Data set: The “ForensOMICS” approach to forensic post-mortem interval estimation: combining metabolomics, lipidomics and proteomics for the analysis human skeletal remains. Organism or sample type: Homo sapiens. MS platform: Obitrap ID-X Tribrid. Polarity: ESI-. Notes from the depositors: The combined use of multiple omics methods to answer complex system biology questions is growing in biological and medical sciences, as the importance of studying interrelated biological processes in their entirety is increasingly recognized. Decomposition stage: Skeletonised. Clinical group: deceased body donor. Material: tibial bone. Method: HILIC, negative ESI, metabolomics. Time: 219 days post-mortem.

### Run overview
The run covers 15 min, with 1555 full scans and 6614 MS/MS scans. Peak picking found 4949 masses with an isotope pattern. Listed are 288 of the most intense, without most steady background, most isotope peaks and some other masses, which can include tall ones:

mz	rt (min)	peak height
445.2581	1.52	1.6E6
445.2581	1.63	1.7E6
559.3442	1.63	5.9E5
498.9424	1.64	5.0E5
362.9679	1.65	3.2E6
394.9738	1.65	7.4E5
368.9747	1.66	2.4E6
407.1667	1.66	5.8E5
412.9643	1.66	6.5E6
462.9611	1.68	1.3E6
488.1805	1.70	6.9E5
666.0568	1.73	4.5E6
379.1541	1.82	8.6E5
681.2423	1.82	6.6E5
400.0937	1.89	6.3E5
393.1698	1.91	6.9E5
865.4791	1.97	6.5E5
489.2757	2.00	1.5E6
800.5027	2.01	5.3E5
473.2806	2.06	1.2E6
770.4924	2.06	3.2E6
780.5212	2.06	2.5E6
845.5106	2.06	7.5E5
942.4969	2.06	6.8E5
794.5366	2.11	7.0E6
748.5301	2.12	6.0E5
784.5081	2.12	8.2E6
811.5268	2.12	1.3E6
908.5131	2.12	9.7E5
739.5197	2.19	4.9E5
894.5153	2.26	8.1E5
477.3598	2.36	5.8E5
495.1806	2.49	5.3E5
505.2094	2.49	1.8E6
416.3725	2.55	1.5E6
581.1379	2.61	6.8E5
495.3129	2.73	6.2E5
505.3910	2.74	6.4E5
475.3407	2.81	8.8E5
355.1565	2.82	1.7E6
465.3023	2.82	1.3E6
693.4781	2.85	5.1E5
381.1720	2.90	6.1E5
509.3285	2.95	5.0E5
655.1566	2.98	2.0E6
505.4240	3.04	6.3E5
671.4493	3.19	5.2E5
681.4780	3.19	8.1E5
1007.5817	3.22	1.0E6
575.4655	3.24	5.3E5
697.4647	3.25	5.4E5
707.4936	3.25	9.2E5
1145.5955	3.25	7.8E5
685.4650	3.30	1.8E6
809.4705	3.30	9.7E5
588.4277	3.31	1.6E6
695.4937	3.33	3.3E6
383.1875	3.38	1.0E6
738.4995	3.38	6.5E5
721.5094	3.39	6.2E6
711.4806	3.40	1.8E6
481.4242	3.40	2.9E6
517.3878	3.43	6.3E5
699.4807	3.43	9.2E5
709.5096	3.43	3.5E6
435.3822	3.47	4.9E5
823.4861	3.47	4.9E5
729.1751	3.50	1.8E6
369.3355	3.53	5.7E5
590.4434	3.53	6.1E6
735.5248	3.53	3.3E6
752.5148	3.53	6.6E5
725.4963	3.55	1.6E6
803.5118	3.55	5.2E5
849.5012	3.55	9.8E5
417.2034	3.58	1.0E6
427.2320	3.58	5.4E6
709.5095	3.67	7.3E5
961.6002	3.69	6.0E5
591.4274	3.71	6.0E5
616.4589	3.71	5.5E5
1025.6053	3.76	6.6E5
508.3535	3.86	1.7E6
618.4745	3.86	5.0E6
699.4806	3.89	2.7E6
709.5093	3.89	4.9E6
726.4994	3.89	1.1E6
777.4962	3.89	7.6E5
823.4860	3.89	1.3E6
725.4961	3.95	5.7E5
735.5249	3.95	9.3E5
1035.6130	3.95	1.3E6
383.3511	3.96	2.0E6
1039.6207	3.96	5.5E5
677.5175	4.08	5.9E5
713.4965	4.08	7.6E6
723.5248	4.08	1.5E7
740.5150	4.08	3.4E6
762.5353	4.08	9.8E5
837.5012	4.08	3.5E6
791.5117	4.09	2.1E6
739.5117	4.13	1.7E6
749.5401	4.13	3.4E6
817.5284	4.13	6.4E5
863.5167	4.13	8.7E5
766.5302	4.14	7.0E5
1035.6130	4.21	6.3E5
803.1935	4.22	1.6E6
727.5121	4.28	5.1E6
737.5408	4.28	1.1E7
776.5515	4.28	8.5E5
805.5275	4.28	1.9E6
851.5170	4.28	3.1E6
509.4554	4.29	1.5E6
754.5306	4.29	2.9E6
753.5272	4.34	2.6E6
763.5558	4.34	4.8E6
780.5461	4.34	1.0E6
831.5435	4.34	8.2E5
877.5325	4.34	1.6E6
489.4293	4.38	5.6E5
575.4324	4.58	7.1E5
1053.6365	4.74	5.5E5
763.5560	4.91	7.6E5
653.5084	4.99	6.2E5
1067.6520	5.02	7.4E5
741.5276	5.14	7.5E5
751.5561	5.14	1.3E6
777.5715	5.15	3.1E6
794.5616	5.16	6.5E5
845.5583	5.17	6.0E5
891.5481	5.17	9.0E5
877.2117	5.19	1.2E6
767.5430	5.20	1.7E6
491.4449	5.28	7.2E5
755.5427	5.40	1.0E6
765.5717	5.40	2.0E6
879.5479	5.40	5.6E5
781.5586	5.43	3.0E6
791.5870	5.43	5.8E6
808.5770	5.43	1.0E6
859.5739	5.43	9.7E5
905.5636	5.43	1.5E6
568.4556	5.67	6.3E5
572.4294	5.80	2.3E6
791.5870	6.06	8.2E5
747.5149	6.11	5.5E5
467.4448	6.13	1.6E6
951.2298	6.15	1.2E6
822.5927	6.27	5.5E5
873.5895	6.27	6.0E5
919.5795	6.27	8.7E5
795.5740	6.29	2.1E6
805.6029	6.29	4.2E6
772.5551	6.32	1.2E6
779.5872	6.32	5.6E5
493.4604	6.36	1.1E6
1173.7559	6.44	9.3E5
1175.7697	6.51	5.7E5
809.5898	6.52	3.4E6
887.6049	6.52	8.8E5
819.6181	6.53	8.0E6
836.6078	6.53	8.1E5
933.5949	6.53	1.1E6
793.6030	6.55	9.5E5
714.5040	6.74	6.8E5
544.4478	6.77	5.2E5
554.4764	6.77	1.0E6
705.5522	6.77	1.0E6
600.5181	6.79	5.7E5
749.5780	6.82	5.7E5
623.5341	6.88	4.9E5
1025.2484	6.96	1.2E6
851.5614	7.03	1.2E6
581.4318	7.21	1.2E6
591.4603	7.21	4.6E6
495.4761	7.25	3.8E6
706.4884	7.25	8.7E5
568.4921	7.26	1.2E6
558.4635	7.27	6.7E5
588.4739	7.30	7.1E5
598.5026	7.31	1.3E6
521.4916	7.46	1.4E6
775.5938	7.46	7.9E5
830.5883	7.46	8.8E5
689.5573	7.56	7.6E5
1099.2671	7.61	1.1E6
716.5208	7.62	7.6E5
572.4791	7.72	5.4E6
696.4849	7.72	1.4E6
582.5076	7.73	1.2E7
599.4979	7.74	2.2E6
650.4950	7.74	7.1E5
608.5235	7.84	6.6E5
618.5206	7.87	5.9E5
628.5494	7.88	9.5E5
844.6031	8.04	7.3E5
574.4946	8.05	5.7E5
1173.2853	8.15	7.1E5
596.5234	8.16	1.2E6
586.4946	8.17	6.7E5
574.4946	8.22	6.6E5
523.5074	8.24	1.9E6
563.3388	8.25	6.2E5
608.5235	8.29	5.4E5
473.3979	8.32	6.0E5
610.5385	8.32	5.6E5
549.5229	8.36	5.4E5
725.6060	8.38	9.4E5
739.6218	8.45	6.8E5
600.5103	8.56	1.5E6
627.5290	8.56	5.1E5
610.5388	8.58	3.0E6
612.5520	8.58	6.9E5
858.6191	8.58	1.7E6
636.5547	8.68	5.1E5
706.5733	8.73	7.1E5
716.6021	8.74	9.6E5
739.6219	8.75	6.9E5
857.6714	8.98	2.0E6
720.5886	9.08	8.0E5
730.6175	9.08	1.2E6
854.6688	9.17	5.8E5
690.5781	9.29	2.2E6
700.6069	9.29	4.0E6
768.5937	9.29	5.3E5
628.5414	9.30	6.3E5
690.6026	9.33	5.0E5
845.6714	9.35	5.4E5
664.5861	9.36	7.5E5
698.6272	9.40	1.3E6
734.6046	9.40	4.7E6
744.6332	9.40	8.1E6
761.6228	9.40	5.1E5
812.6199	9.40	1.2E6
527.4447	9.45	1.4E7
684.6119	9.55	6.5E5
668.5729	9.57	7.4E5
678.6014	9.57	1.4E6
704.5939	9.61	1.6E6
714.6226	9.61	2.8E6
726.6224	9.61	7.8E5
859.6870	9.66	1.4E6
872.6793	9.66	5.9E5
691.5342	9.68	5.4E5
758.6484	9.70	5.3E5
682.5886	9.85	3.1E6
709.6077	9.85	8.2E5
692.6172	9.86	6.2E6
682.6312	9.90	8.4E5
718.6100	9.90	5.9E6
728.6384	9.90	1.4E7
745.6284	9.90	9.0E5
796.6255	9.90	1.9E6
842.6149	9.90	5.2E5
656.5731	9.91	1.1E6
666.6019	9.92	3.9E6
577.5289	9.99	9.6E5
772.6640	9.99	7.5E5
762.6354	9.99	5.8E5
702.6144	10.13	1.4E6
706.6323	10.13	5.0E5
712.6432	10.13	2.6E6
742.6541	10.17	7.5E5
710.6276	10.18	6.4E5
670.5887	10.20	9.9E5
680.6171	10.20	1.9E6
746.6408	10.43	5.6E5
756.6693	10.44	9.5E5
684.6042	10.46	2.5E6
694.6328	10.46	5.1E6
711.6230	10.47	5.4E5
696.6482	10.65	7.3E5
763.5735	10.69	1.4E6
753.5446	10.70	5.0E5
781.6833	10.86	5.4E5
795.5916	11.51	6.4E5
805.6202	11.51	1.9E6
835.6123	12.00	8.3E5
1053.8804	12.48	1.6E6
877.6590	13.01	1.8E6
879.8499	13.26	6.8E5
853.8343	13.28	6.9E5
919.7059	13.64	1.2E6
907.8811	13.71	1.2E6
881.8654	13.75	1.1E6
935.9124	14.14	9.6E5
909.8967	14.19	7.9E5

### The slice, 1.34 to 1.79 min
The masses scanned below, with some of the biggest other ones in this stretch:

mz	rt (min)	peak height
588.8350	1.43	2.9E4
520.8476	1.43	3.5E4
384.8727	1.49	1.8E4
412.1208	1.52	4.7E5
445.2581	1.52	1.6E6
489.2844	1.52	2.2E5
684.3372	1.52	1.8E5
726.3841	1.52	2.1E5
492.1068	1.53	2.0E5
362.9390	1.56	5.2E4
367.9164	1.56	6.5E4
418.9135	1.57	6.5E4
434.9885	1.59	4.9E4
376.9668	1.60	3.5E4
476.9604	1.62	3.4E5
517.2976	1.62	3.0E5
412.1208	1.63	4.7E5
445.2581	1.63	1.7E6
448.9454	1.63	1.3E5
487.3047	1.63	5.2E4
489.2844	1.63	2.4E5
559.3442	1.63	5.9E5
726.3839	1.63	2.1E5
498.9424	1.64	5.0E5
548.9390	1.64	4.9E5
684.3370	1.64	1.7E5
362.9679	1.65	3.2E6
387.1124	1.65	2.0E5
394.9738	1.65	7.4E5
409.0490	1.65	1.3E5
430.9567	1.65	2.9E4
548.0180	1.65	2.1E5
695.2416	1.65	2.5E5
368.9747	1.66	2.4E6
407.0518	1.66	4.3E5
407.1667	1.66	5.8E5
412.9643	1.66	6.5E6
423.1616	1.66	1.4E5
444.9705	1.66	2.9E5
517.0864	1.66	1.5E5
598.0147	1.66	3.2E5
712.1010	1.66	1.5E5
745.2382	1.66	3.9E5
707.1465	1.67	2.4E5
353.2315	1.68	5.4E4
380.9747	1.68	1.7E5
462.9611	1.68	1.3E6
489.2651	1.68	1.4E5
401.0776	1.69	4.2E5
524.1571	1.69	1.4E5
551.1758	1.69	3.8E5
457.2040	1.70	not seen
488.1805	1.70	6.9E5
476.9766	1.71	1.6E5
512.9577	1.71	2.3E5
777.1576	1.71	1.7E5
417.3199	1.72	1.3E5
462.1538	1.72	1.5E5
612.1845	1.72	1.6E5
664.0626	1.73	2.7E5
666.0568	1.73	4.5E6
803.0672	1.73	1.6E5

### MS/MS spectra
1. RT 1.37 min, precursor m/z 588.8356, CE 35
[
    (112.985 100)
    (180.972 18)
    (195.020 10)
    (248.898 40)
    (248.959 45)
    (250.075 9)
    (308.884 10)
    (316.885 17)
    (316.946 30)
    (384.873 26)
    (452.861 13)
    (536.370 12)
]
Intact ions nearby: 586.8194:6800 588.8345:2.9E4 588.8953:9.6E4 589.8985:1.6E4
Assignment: Reads as inorganic or metal-containing ion. Estimated probability 0.80. The spectrum may be mixed.

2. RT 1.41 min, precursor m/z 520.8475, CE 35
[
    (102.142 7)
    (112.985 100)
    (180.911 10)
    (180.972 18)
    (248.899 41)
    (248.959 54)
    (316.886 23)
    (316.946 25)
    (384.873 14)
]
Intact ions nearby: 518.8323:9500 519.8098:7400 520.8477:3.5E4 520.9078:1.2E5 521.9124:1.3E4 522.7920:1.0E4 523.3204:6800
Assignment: Reads as inorganic or metal-containing ion. Estimated probability 0.80. The spectrum may be mixed.

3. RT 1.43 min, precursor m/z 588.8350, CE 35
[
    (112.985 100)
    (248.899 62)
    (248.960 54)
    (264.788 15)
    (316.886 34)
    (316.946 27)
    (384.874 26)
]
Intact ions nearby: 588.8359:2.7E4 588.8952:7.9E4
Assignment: Reads as inorganic or metal-containing ion. Estimated probability 0.80. The spectrum may be mixed.

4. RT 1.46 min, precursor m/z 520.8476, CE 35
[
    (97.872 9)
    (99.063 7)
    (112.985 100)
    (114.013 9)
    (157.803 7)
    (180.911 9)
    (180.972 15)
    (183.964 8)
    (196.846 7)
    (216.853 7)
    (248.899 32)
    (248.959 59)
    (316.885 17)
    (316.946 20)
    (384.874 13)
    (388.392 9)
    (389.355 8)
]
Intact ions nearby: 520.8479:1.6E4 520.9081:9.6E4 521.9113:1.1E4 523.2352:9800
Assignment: Reads as inorganic or metal-containing ion. Estimated probability 0.80. The spectrum may be mixed.

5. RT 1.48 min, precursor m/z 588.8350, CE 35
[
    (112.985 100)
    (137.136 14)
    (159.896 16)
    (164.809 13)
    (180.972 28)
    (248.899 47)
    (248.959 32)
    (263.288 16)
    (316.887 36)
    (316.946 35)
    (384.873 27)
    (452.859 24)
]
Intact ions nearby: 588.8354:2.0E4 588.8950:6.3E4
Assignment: Reads as inorganic or metal-containing ion. Estimated probability 0.80. The spectrum may be mixed.

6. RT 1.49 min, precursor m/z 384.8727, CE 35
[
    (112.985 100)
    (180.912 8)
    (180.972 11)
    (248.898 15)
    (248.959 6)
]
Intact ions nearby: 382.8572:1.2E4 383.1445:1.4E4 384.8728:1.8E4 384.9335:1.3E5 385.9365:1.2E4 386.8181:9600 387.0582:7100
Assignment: Reads as inorganic or metal-containing ion. Estimated probability 0.80. The spectrum may be mixed.

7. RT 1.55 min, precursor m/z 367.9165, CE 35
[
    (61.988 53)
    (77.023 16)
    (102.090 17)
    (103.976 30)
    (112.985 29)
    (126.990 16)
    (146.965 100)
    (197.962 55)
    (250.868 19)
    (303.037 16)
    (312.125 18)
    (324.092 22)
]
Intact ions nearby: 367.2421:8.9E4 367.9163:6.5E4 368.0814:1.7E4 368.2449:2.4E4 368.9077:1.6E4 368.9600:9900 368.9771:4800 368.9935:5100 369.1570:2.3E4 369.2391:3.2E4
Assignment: Reads as inorganic or metal-containing ion. Estimated probability 0.80.

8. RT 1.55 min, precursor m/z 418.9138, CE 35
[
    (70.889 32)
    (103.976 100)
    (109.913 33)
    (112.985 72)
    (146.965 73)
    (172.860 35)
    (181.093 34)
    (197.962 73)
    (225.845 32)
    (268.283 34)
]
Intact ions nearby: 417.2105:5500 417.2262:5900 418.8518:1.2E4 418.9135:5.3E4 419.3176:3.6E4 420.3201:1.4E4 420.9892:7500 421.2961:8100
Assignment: Reads as inorganic or metal-containing ion. Estimated probability 0.65.

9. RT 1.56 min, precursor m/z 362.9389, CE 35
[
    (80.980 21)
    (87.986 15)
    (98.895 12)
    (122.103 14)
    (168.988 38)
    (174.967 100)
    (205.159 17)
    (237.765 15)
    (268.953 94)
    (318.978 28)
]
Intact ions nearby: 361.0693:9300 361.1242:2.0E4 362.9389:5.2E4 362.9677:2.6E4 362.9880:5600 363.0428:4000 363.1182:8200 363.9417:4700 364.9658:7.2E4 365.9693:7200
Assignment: Reads as inorganic or metal-containing ion. This scan alone may not settle the call. Estimated probability 0.78.

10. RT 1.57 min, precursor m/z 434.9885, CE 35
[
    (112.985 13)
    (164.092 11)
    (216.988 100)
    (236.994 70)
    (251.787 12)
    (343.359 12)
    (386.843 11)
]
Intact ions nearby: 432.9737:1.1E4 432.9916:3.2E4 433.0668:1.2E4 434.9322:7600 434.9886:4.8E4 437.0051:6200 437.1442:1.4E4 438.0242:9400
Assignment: Likely copper adduct ion: CuC14H14NO11-. Estimated probability 0.54.

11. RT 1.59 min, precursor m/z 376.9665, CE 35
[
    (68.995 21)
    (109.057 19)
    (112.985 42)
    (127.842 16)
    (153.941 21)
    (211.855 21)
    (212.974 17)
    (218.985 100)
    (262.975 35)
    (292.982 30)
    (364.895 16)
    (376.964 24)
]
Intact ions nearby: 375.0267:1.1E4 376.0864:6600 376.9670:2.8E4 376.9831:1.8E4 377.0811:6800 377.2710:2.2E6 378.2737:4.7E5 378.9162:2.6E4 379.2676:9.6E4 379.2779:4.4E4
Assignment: Reads as inorganic or metal-containing ion. Estimated probability 0.65. The spectrum may be mixed.

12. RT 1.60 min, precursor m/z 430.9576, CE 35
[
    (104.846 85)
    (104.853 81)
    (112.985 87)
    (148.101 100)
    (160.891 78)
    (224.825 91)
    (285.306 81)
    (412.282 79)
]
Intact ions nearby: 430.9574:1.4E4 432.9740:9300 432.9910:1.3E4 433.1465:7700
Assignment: Reads as inorganic or metal-containing ion. Estimated probability 0.65.

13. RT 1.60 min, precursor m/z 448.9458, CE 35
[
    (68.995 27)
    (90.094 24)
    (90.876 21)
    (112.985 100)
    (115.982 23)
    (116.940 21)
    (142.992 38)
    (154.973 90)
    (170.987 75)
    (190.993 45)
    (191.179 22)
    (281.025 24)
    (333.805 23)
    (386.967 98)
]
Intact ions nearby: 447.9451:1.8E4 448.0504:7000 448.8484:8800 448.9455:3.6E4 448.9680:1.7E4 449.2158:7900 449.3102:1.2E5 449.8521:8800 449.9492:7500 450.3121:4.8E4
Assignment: Reads as inorganic or metal-containing ion. Estimated probability 0.80. The spectrum may be mixed.

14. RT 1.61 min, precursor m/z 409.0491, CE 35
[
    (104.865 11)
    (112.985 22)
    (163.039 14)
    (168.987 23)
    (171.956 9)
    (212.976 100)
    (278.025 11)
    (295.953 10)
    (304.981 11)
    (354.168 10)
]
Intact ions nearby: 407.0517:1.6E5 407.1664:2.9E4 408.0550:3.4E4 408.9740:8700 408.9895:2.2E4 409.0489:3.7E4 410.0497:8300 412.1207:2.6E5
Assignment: Tentative composition C19H16ClO8-. What was isolated is the M+2 isotope of that ion.

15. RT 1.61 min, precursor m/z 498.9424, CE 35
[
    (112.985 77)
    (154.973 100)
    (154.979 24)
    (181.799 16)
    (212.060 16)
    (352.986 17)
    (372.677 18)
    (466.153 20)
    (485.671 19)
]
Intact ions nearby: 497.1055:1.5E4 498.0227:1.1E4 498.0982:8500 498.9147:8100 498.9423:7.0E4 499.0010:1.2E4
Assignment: Reads as inorganic or metal-containing ion. Estimated probability 0.65.

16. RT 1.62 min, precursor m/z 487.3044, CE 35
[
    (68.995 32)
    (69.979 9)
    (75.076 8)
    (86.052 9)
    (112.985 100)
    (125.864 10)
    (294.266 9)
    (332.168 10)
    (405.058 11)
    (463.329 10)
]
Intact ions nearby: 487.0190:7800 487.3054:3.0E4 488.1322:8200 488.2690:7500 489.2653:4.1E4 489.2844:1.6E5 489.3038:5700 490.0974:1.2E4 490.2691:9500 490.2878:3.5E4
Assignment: Tentative composition C27H44NaO6-. Another ion of the same compound would help confirm this. Estimated probability 0.74.
Peak assignments: 68.995: CH2NaO2-; 112.985: C2H2NaO4-

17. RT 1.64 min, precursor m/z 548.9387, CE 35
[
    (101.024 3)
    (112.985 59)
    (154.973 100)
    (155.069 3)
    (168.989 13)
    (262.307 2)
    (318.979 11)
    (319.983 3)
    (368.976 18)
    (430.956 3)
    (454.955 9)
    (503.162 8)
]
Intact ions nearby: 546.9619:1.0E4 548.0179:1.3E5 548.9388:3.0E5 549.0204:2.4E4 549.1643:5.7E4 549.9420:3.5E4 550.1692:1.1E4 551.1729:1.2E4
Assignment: Reads as inorganic or metal-containing ion. Estimated probability 0.80.

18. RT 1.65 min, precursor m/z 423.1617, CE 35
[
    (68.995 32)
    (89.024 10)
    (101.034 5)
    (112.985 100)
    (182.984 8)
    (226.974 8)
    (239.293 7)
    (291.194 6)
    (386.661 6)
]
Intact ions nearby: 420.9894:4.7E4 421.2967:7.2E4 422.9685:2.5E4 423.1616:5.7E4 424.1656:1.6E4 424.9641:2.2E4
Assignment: No annotation.

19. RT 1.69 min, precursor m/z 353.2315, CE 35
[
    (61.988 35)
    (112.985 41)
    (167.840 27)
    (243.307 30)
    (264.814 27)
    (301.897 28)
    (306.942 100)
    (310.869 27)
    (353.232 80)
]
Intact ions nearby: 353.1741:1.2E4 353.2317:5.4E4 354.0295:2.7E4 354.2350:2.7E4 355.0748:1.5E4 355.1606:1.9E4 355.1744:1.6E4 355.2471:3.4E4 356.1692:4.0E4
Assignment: Ion formula C20H33O5-; adduct and structure open. This scan alone may not settle the call. Some main peaks are unassigned, so the spectrum may be mixed.

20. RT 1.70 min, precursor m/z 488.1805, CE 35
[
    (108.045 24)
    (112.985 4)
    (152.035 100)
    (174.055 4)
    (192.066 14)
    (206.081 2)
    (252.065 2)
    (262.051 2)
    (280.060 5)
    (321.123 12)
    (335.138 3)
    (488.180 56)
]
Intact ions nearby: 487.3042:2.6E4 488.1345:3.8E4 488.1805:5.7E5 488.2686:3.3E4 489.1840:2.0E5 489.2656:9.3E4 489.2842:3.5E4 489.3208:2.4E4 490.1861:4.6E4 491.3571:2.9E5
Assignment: Ion C27H26N3O6-, likely [M-H]- of C27H27N3O6; structure open. Estimated probability 0.87.
Peak assignments: 108.045: C6H6NO-; 152.035: C7H6NO3-; 192.066: C10H10NO3-; 280.060: C16H10NO4-; 321.123: C19H17N2O3- (loss of C8H9NO3); 488.180: C27H26N3O6- (precursor)

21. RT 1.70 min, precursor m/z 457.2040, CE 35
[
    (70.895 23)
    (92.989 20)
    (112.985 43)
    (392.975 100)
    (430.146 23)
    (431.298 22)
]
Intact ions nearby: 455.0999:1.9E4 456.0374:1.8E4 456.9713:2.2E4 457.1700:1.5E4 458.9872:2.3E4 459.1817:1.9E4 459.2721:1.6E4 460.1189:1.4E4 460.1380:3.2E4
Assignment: Tentative composition C20H38ClO7S-. Another ion of the same compound would help confirm this. Some main peaks are unassigned, so the spectrum may be mixed.

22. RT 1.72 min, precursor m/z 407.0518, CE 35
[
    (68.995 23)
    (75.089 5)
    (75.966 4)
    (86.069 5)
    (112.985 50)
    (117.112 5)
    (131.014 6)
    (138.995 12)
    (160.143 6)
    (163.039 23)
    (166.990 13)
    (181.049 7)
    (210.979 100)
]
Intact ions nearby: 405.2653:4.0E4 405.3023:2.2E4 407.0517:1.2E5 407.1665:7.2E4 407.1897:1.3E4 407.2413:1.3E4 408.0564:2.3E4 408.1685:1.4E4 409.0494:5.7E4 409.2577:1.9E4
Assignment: Ion C19H16ClO8-, likely [M-H]- of C19H17ClO8; structure open. Estimated probability 0.99.
Peak assignments: 138.995: C7H4ClO-; 163.039: C9H7O3-; 166.990: C8H4ClO2-; 181.049: C9H9O4-; 210.979: C9H4ClO4- (loss of C10H12O4)

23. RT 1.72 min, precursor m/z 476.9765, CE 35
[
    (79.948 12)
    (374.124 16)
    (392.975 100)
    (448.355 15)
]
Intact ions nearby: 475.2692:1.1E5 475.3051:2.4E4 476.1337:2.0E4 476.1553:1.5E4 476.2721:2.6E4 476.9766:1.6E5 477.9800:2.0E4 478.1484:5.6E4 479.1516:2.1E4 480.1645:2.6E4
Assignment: Reads as inorganic or metal-containing ion. Estimated probability 0.65.

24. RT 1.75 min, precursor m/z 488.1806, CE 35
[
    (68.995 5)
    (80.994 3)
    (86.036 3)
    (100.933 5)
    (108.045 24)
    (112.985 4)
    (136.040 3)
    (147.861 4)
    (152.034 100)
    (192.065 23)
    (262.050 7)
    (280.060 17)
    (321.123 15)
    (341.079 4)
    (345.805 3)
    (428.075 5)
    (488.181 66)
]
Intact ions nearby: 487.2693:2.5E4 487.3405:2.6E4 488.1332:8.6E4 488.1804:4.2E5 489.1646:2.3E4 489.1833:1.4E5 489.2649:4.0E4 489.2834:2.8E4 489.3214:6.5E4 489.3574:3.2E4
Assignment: Ion C27H26N3O6-, likely [M-H]- of C27H27N3O6; structure open. Estimated probability 0.87.
Peak assignments: 108.045: C6H6NO-; 152.034: C7H6NO3-; 192.065: C10H10NO3-; 280.060: C16H10NO4-; 321.123: C19H17N2O3- (loss of C8H9NO3); 488.181: C27H26N3O6- (precursor)

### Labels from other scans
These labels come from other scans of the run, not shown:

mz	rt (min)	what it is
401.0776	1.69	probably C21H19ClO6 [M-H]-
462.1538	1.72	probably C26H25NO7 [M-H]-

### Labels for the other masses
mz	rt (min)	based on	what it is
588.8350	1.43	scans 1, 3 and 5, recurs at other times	probably an inorganic or metal-containing ion (perhaps background, or a peak's tail)
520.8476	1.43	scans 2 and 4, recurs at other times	probably an inorganic or metal-containing ion (perhaps background, or a peak's tail)
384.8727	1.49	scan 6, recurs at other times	probably an inorganic or metal-containing ion (perhaps background, or a peak's tail)
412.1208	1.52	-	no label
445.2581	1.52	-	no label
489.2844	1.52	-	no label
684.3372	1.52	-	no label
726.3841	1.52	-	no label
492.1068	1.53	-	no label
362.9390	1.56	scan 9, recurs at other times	probably an inorganic or metal-containing ion (perhaps background, or a peak's tail)
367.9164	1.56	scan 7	probably an inorganic or metal-containing ion
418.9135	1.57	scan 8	probably an inorganic or metal-containing ion
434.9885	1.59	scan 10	probably a copper adduct ion
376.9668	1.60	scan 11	probably an inorganic or metal-containing ion
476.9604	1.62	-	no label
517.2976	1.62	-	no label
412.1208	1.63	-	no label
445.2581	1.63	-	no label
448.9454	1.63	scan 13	probably an inorganic or metal-containing ion
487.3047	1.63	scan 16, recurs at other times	tentatively C27H44NaO6- (perhaps background, or a peak's tail)
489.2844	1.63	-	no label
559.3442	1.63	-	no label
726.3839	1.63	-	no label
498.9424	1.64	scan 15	probably an inorganic or metal-containing ion
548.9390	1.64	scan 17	probably an inorganic or metal-containing ion
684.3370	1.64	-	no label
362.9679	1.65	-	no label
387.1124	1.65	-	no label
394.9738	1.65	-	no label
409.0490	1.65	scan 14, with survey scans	probably an isotope peak of 407.0518
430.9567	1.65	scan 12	probably an inorganic or metal-containing ion
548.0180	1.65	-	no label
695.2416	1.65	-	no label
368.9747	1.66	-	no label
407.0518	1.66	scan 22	probably C19H17ClO8 [M-H]-
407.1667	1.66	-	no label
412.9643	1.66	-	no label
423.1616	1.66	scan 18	no label
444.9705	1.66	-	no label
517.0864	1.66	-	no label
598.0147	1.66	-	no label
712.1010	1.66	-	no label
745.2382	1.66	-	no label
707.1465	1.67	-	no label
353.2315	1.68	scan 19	probably C20H33O5- (the spectrum may be mixed)
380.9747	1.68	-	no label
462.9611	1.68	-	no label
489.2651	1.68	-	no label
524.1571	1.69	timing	probably [M+Cl]- of the molecule that gives 488.1805 (C27H27N3O6)
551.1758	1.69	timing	probably [M+NO3]- of the molecule that gives 488.1805 (C27H27N3O6)
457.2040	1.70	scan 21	tentatively C20H38ClO7S- (the spectrum may be mixed) (not in the survey scan, so doubtful)
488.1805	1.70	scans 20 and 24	probably C27H27N3O6 [M-H]-
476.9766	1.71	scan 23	probably an inorganic or metal-containing ion
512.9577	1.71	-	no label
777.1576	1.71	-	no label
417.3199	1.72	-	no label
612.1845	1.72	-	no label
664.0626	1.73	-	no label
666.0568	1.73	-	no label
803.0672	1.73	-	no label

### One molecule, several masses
- At 1.70 min, 3 masses probably come from one molecule, C27H27N3O6: 488.1805 [M-H]-, 524.1571 [M+Cl]- and 551.1758 [M+NO3]-.